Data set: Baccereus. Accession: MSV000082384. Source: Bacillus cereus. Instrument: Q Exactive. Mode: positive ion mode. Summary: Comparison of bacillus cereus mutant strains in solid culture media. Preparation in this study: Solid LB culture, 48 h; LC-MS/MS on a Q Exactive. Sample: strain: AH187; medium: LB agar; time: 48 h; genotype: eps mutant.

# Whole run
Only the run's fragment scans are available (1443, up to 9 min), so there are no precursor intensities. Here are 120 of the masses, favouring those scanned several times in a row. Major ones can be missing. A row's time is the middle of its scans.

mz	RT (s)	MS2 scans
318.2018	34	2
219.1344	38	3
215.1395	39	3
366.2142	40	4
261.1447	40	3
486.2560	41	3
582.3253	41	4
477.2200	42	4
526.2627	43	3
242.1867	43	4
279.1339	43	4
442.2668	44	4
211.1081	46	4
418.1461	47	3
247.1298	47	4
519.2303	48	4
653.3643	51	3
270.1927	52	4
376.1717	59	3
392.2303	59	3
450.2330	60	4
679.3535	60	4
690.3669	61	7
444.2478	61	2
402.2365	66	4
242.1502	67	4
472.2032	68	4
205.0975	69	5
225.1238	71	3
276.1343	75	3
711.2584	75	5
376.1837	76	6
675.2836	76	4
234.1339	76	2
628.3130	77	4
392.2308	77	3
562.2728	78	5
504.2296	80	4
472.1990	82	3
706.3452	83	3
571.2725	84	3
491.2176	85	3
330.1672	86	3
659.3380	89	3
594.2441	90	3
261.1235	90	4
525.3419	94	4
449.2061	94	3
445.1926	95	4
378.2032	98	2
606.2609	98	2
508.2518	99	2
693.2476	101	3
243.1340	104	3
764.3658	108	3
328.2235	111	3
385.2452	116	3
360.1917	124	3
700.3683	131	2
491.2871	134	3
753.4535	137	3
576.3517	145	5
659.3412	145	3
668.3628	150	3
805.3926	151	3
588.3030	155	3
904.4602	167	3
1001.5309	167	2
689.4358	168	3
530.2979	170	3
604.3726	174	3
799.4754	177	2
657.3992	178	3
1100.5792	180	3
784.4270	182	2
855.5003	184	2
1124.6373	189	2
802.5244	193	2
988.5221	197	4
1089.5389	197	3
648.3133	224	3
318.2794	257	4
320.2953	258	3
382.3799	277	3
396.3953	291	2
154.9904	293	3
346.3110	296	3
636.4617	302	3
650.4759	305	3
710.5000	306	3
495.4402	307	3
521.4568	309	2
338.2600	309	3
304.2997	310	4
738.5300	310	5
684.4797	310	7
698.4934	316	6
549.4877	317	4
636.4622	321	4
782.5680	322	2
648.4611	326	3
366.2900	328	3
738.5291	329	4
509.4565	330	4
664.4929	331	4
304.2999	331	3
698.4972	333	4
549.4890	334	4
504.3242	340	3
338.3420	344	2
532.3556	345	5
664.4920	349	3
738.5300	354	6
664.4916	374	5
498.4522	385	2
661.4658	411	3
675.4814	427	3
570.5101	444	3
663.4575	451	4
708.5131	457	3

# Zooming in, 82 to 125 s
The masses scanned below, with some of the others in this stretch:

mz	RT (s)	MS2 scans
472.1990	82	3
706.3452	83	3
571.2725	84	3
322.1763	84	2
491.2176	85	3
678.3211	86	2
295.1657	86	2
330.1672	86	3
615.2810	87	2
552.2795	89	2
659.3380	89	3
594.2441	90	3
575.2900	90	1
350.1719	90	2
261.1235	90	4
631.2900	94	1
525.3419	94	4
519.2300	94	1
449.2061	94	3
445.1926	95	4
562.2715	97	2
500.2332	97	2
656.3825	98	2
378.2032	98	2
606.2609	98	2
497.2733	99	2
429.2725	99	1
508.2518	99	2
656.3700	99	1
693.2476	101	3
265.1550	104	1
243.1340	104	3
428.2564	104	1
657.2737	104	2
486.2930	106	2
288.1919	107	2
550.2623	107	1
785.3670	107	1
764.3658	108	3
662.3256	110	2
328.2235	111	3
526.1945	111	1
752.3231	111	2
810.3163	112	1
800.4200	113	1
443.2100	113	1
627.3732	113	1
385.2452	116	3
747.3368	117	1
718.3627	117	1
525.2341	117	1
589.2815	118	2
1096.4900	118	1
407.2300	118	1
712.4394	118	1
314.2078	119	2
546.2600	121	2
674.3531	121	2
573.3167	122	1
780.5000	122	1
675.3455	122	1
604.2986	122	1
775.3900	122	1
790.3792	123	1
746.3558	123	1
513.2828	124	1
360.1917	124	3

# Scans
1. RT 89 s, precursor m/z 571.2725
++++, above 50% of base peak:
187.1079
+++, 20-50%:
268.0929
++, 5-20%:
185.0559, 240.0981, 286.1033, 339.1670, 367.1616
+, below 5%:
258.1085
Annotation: Likely formula C24H38N6O10 ([M+H]+, ion C24H39N6O10+).
Peak formulas, by exact mass: m/z 339.1670 C15H23N4O5+; m/z 286.1033 C11H16N3O6+; m/z 268.0929 C11H14N3O5+; m/z 258.1085 C10H16N3O5+; m/z 240.0981 C10H14N3O4+; m/z 187.1079 C8H15N2O3+; m/z 185.0559 C7H9N2O4+

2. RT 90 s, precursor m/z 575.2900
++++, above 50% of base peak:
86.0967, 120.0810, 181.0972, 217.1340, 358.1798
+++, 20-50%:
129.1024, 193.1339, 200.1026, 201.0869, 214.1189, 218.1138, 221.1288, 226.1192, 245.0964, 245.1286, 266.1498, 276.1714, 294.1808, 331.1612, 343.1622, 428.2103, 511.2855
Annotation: Small ions: 129.1024 C6H13N2O+, 120.0810 C8H10N+, 86.0967 C5H12N+. Commonly read as 120.0810 (phenylalanine immonium), 86.0967 (leucine or isoleucine immonium), though other structures fit. Tentative formulas, best first: C29H43N4O6S+ 0.23.

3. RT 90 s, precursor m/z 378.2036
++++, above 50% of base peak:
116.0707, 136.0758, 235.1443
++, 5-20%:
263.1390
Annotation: Likely formula C19H27N3O5 ([M+H]+, ion C19H28N3O5+).
Candidates for C19H27N3O5 [M+H]+, with the chance of each: Val-Tyr-Pro, CC(C)C(N)C(=O)NC(Cc1ccc(O)cc1)C(=O)N1CCCC1C(=O)O (27%); Tyr-Val-Pro, CC(C)C(NC(=O)C(N)Cc1ccc(O)cc1)C(=O)N1CCCC1C(=O)O (20%); not listed (53%)
Peak formulas, by exact mass: m/z 263.1390 C14H19N2O3+; m/z 235.1443 C13H19N2O2+; m/z 136.0758 C8H10NO+; m/z 116.0707 C5H10NO2+

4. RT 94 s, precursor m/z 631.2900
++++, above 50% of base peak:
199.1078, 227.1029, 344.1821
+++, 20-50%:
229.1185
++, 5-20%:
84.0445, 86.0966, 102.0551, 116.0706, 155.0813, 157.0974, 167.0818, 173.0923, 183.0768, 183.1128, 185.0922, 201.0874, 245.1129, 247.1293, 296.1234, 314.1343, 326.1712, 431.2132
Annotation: Small ions: 173.0923 C7H13N2O3+, 167.0818 C8H11N2O2+, 157.0974 C7H13N2O2+, 116.0706 C5H10NO2+, 102.0551 C4H8NO2+, 86.0966 C5H12N+, 84.0445 C4H6NO+.

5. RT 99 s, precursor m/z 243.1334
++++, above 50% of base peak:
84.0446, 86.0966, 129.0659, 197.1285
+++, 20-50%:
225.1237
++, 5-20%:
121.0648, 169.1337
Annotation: Likely formula C11H18N2O4 ([M+H]+, ion C11H19N2O4+).
Candidates for C11H18N2O4 [M+H]+, with the chance of each: 3-(5-butan-2-yl-3,6-dioxopiperazin-2-yl)propanoic acid, CCC(C)C1NC(=O)C(CCC(=O)O)NC1=O (6%); PyroglutamylIsoleucine, CCC(C)C(NC(=O)C1CCC(=O)N1)C(=O)O (6%); Pyroglutamylleucine, CC(C)CC(NC(=O)C1CCC(=O)N1)C(=O)O (5%); not listed (83%)
Peak formulas, by exact mass: m/z 225.1237 C11H17N2O3+ (loss of H2O); m/z 197.1285 C10H17N2O2+ (loss of CH2O2); m/z 169.1337 C9H17N2O+ (loss of C2H2O3); m/z 129.0659 C5H9N2O2+; m/z 121.0648 C8H9O+; m/z 86.0966 C5H12N+; m/z 84.0446 C4H6NO+

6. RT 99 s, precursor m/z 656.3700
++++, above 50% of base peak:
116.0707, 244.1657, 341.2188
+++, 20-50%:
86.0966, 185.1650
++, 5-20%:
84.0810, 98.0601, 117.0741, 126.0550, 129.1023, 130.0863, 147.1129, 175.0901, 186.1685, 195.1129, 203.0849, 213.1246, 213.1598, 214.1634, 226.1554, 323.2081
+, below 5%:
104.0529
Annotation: Small ions: 147.1129 C6H15N2O2+, 130.0863 C6H12NO2+, 129.1023 C6H13N2O+, 126.0550 C6H8NO2+, 116.0707 C5H10NO2+, 98.0601 C5H8NO+, 86.0966 C5H12N+, 84.0810 C5H10N+. Commonly read as 86.0966 (leucine or isoleucine immonium), though other structures fit.

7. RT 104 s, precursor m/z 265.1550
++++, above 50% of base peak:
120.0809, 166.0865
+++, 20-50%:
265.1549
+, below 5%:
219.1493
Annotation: [M+H]+ of C14H20N2O3; a weak lead is 2-(5-aminopentanoylamino)-3-phenylpropanoic acid, NCCCCC(=O)NC(Cc1ccccc1)C(=O)O or something close to it. Class: Carboxylic acids and derivatives.
Candidates for C14H20N2O3 [M+H]+, with the chance of each: 2-(5-aminopentanoylamino)-3-phenylpropanoic acid, NCCCCC(=O)NC(Cc1ccccc1)C(=O)O (24%); 2-(4-aminopentanoylamino)-3-phenylpropanoic acid, CC(N)CCC(=O)NC(Cc1ccccc1)C(=O)O (11%); 2-[(4-amino-2-methylbutanoyl)amino]-3-phenylpropanoic acid, CC(CCN)C(=O)NC(Cc1ccccc1)C(=O)O (4%); not listed (61%)
Peak formulas, by exact mass: m/z 265.1549 C14H21N2O3+ precursor; m/z 219.1493 C13H19N2O+ (loss of CH2O2); m/z 166.0865 C9H12NO2+ (loss of C5H9NO); m/z 120.0809 C8H10N+

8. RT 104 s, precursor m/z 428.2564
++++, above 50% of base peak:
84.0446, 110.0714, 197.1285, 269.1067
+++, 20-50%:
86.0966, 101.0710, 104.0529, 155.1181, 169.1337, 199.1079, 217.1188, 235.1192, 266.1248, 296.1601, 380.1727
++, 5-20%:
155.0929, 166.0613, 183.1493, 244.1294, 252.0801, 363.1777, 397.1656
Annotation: Small ions: 169.1337 C9H17N2O+, 155.1181 C8H15N2O+, 155.0929 C6H11N4O+, 110.0714 C5H8N3+, 101.0710 C4H9N2O+, 86.0966 C5H12N+, 84.0446 C4H6NO+. Commonly read as 110.0714 (histidine immonium), 86.0966 (leucine or isoleucine immonium), 84.0446 (glutamate or glutamine fragment), though other structures fit.

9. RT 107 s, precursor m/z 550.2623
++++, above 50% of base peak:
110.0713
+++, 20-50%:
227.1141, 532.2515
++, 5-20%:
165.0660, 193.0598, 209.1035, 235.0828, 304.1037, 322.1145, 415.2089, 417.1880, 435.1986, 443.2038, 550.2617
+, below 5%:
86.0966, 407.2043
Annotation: Precursor loses H2O to 532.2515. Small ions: 110.0713 C5H8N3+. Commonly read as 110.0713 (histidine immonium), though other structures fit.

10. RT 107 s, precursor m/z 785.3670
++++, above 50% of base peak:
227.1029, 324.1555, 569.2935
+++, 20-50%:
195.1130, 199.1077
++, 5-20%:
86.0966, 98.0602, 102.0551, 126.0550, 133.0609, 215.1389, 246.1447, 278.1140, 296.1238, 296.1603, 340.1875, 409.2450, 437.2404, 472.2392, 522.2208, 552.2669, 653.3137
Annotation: Likely formula C33H52N8O14 ([M+H]+, ion C33H53N8O14+).
Peak formulas, by exact mass: m/z 653.3137 C29H45N6O11+; m/z 324.1555 C15H22N3O5+; m/z 296.1603 C14H22N3O4+; m/z 296.1238 C13H18N3O5+; m/z 246.1447 C10H20N3O4+; m/z 227.1029 C10H15N2O4+; m/z 215.1389 C10H19N2O3+; m/z 199.1077 C9H15N2O3+; m/z 195.1130 C10H15N2O2+; m/z 133.0609 C4H9N2O3+; m/z 126.0550 C6H8NO2+; m/z 102.0551 C4H8NO2+; m/z 98.0602 C5H8NO+; m/z 86.0966 C5H12N+

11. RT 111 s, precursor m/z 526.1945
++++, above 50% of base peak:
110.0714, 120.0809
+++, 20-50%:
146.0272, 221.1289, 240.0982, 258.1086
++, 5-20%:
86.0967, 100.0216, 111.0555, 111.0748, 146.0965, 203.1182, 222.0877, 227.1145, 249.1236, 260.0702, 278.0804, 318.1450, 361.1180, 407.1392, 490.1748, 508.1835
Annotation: Precursor loses H2O to 508.1835, 2 H2O to 490.1748. Small ions: 146.0965 C10H12N+, 120.0809 C8H10N+, 111.0555 C5H7N2O+, 110.0714 C5H8N3+, 86.0967 C5H12N+. Commonly read as 120.0809 (phenylalanine immonium), 110.0714 (histidine immonium), though other structures fit.

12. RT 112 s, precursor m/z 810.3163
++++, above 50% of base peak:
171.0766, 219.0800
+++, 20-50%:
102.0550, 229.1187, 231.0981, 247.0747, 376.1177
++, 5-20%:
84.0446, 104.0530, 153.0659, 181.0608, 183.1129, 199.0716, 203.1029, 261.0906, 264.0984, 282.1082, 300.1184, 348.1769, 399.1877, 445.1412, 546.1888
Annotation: Ion formula probably C31H52N7O16S+.
Candidates for C31H51N7O16S [M+H]+, with the chance of each: CSCCC(NC(=O)C(N)CC(=O)O)C(=O)NC(CCC(=O)O)C(=O)NC(CO)C(=O)NC(C(=O)NC(CCC(=O)O)C(=O)NC(C(=O)O)C(C)C)C(C)O (in silico) (12%); not listed (88%)
Peak formulas, by exact mass: m/z 282.1082 C12H16N3O5+; m/z 229.1187 C10H17N2O4+; m/z 203.1029 C8H15N2O4+; m/z 199.0716 C8H11N2O4+; m/z 183.1129 C9H15N2O2+; m/z 181.0608 C8H9N2O3+; m/z 171.0766 C7H11N2O3+; m/z 153.0659 C7H9N2O2+; m/z 104.0530 C4H10NS+; m/z 102.0550 C4H8NO2+; m/z 84.0446 C4H6NO+

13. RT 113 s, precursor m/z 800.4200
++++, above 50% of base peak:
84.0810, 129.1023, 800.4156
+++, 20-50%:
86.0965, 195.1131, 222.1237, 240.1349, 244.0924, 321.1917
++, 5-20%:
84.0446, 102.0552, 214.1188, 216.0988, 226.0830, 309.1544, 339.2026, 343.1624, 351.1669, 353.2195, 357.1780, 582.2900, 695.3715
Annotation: Small ions: 129.1023 C6H13N2O+, 102.0552 C4H8NO2+, 86.0965 C5H12N+, 84.0810 C5H10N+, 84.0446 C4H6NO+. Commonly read as 86.0965 (leucine or isoleucine immonium), 84.0810 (lysine or pipecolate immonium), 84.0446 (glutamate or glutamine fragment), though other structures fit.

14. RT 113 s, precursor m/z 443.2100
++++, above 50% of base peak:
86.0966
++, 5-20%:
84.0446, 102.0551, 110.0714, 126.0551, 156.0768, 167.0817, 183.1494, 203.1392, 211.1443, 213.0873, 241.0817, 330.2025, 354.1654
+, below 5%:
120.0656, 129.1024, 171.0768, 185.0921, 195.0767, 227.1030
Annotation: Small ions: 167.0817 C8H11N2O2+, 156.0768 C6H10N3O2+, 126.0551 C6H8NO2+, 110.0714 C5H8N3+, 102.0551 C4H8NO2+, 86.0966 C5H12N+, 84.0446 C4H6NO+. Commonly read as 86.0966 (leucine or isoleucine immonium), though other structures fit.

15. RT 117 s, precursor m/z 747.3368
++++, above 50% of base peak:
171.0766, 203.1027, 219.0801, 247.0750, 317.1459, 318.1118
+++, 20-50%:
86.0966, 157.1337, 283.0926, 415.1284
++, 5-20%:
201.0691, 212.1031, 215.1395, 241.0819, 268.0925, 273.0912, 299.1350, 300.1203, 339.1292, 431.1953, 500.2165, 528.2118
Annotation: Likely formula C30H50N8O12S ([M+H]+, ion C30H51N8O12S+).
Peak formulas, by exact mass: m/z 268.0925 C11H14N3O5+; m/z 215.1395 C10H19N2O3+; m/z 212.1031 C9H14N3O3+; m/z 203.1027 C8H15N2O4+; m/z 171.0766 C7H11N2O3+; m/z 157.1337 C8H17N2O+; m/z 86.0966 C5H12N+

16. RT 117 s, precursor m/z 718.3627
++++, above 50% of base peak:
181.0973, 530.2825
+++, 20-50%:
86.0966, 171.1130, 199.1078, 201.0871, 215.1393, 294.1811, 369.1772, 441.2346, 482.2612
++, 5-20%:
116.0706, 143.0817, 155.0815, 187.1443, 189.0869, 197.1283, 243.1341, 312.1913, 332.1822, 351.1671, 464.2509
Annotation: Likely formula C30H51N7O13 ([M+H]+, ion C30H52N7O13+).
Peak formulas, by exact mass: m/z 351.1671 C16H23N4O5+; m/z 312.1913 C15H26N3O4+; m/z 294.1811 C15H24N3O3+; m/z 243.1341 C11H19N2O4+; m/z 215.1393 C10H19N2O3+; m/z 201.0871 C8H13N2O4+; m/z 199.1078 C9H15N2O3+; m/z 197.1283 C10H17N2O2+; m/z 189.0869 C7H13N2O4+; m/z 187.1443 C9H19N2O2+; m/z 181.0973 C9H13N2O2+; m/z 171.1130 C8H15N2O2+; m/z 155.0815 C7H11N2O2+; m/z 143.0817 C6H11N2O2+; m/z 116.0706 C5H10NO2+; m/z 86.0966 C5H12N+

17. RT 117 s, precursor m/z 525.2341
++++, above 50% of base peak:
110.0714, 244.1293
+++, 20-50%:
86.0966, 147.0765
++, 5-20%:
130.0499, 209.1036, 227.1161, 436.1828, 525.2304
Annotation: Small ions: 147.0765 C5H11N2O3+, 130.0499 C5H8NO3+, 110.0714 C5H8N3+, 86.0966 C5H12N+. Commonly read as 110.0714 (histidine immonium), 86.0966 (leucine or isoleucine immonium), though other structures fit. Tentative formulas, best first: C27H33N4O7+ 0.09.

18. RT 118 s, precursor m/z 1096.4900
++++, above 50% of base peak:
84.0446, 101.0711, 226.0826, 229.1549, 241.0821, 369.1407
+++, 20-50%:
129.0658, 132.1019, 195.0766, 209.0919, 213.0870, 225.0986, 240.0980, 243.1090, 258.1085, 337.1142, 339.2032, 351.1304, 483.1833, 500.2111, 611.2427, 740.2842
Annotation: Small ions: 132.1019 C6H14NO2+, 129.0658 C5H9N2O2+, 101.0711 C4H9N2O+, 84.0446 C4H6NO+. Commonly read as 84.0446 (glutamate or glutamine fragment), though other structures fit.

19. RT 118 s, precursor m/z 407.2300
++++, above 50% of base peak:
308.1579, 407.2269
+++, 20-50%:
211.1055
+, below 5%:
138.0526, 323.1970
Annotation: Ion formula probably C20H31N4O5+. The call may need more than this one scan.

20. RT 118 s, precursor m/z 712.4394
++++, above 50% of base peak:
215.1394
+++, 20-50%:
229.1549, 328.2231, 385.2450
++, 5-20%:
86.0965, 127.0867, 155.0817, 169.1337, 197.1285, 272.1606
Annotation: Small ions: 169.1337 C9H17N2O+, 155.0817 C7H11N2O2+, 127.0867 C6H11N2O+, 86.0965 C5H12N+. Tentative formulas, best first: C36H62N3O11+ 0.32.

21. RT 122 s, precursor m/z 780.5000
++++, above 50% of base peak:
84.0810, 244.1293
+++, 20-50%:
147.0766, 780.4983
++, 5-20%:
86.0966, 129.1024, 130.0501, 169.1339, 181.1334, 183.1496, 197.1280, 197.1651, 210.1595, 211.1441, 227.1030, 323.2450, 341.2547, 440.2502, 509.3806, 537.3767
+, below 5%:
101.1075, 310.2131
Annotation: Small ions: 169.1339 C9H17N2O+, 147.0766 C5H11N2O3+, 130.0501 C5H8NO3+, 129.1024 C6H13N2O+, 86.0966 C5H12N+, 84.0810 C5H10N+. Commonly read as 84.0810 (lysine or pipecolate immonium), though other structures fit.

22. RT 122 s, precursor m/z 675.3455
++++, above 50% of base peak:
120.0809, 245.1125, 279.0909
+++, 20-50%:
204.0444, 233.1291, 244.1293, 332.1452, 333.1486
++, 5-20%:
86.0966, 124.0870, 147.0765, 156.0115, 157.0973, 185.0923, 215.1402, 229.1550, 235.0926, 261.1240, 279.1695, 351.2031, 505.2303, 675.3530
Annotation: Small ions: 157.0973 C7H13N2O2+, 147.0765 C5H11N2O3+, 124.0870 C6H10N3+, 120.0809 C8H10N+, 86.0966 C5H12N+. Commonly read as 120.0809 (phenylalanine immonium), though other structures fit.

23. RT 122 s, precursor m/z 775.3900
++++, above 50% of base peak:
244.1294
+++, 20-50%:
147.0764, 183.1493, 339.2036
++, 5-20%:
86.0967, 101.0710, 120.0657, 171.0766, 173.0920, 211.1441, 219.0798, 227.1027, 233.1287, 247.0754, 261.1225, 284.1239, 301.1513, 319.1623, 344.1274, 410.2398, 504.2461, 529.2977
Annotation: Small ions: 173.0920 C7H13N2O3+, 171.0766 C7H11N2O3+, 147.0764 C5H11N2O3+, 120.0657 C4H10NO3+, 101.0710 C4H9N2O+, 86.0967 C5H12N+.

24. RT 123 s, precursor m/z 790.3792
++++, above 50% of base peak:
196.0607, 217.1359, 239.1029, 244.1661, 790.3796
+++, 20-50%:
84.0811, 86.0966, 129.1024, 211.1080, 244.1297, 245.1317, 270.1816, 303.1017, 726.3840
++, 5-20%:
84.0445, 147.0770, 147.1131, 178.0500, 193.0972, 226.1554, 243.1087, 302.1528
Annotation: Ion formula probably C37H56N7O10S+.
Peak formulas, by exact mass: m/z 790.3796 C37H56N7O10S+ precursor; m/z 270.1816 C13H24N3O3+; m/z 244.1661 C11H22N3O3+; m/z 239.1029 C11H15N2O4+; m/z 226.1554 C11H20N3O2+; m/z 211.1080 C10H15N2O3+; m/z 193.0972 C10H13N2O2+; m/z 147.1131 C6H15N2O2+; m/z 147.0770 C5H11N2O3+; m/z 129.1024 C6H13N2O+; m/z 86.0966 C5H12N+; m/z 84.0811 C5H10N+; m/z 84.0445 C4H6NO+

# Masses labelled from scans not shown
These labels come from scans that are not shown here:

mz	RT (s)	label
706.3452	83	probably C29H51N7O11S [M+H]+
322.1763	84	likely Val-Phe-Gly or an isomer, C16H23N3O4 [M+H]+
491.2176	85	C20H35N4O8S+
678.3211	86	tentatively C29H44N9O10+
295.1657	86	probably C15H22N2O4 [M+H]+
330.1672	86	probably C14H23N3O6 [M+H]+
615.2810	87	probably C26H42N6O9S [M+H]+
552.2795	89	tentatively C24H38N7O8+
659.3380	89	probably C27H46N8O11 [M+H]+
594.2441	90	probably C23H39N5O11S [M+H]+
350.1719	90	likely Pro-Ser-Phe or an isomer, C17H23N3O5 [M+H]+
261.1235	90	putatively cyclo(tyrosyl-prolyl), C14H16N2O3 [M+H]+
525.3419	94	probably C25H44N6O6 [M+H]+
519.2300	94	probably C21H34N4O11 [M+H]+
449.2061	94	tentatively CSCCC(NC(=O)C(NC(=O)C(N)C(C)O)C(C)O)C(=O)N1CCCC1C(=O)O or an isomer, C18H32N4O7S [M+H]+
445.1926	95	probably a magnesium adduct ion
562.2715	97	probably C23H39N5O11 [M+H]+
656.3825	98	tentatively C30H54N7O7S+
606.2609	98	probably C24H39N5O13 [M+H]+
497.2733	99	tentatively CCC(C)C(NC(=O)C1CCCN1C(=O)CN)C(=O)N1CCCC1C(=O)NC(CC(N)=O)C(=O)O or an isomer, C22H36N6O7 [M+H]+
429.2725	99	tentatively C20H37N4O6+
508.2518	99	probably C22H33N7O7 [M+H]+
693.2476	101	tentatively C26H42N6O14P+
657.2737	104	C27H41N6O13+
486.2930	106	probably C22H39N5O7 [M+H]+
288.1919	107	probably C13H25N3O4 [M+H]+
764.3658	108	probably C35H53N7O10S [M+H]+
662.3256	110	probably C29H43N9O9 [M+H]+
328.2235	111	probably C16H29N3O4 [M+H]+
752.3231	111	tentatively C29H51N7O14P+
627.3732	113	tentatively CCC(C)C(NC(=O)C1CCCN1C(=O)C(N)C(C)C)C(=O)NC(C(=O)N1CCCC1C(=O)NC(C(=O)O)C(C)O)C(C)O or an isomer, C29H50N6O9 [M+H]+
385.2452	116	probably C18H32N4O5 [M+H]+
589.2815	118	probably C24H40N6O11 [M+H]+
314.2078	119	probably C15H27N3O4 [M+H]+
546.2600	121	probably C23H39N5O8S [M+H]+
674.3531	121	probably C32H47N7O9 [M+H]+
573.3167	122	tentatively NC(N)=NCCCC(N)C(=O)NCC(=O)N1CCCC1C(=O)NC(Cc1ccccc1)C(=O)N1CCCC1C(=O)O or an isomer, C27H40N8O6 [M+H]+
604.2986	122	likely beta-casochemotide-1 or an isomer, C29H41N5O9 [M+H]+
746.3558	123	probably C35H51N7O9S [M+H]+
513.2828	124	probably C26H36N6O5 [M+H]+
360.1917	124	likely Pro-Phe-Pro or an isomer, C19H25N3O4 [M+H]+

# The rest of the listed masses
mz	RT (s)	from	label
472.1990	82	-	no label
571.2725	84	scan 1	probably C24H38N6O10 [M+H]+
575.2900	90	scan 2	no label
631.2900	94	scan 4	no label
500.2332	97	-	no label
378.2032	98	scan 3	probably C19H27N3O5 [M+H]+
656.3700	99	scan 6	no label
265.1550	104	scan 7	tentatively 2-(5-aminopentanoylamino)-3-phenylpropanoic acid or an isomer, C14H20N2O3 [M+H]+
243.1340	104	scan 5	probably C11H18N2O4 [M+H]+
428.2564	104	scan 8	no label
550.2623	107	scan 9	no label
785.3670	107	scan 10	probably C33H52N8O14 [M+H]+
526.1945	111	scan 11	no label
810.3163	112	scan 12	tentatively C31H52N7O16S+
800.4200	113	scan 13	no label
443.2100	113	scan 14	no label
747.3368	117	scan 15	probably C30H50N8O12S [M+H]+
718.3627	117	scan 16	probably C30H51N7O13 [M+H]+
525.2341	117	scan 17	no label
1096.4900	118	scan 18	no label
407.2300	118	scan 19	tentatively C20H31N4O5+
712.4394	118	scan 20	no label
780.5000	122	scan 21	no label
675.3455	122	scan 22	no label
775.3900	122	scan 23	no label
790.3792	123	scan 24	tentatively C37H56N7O10S+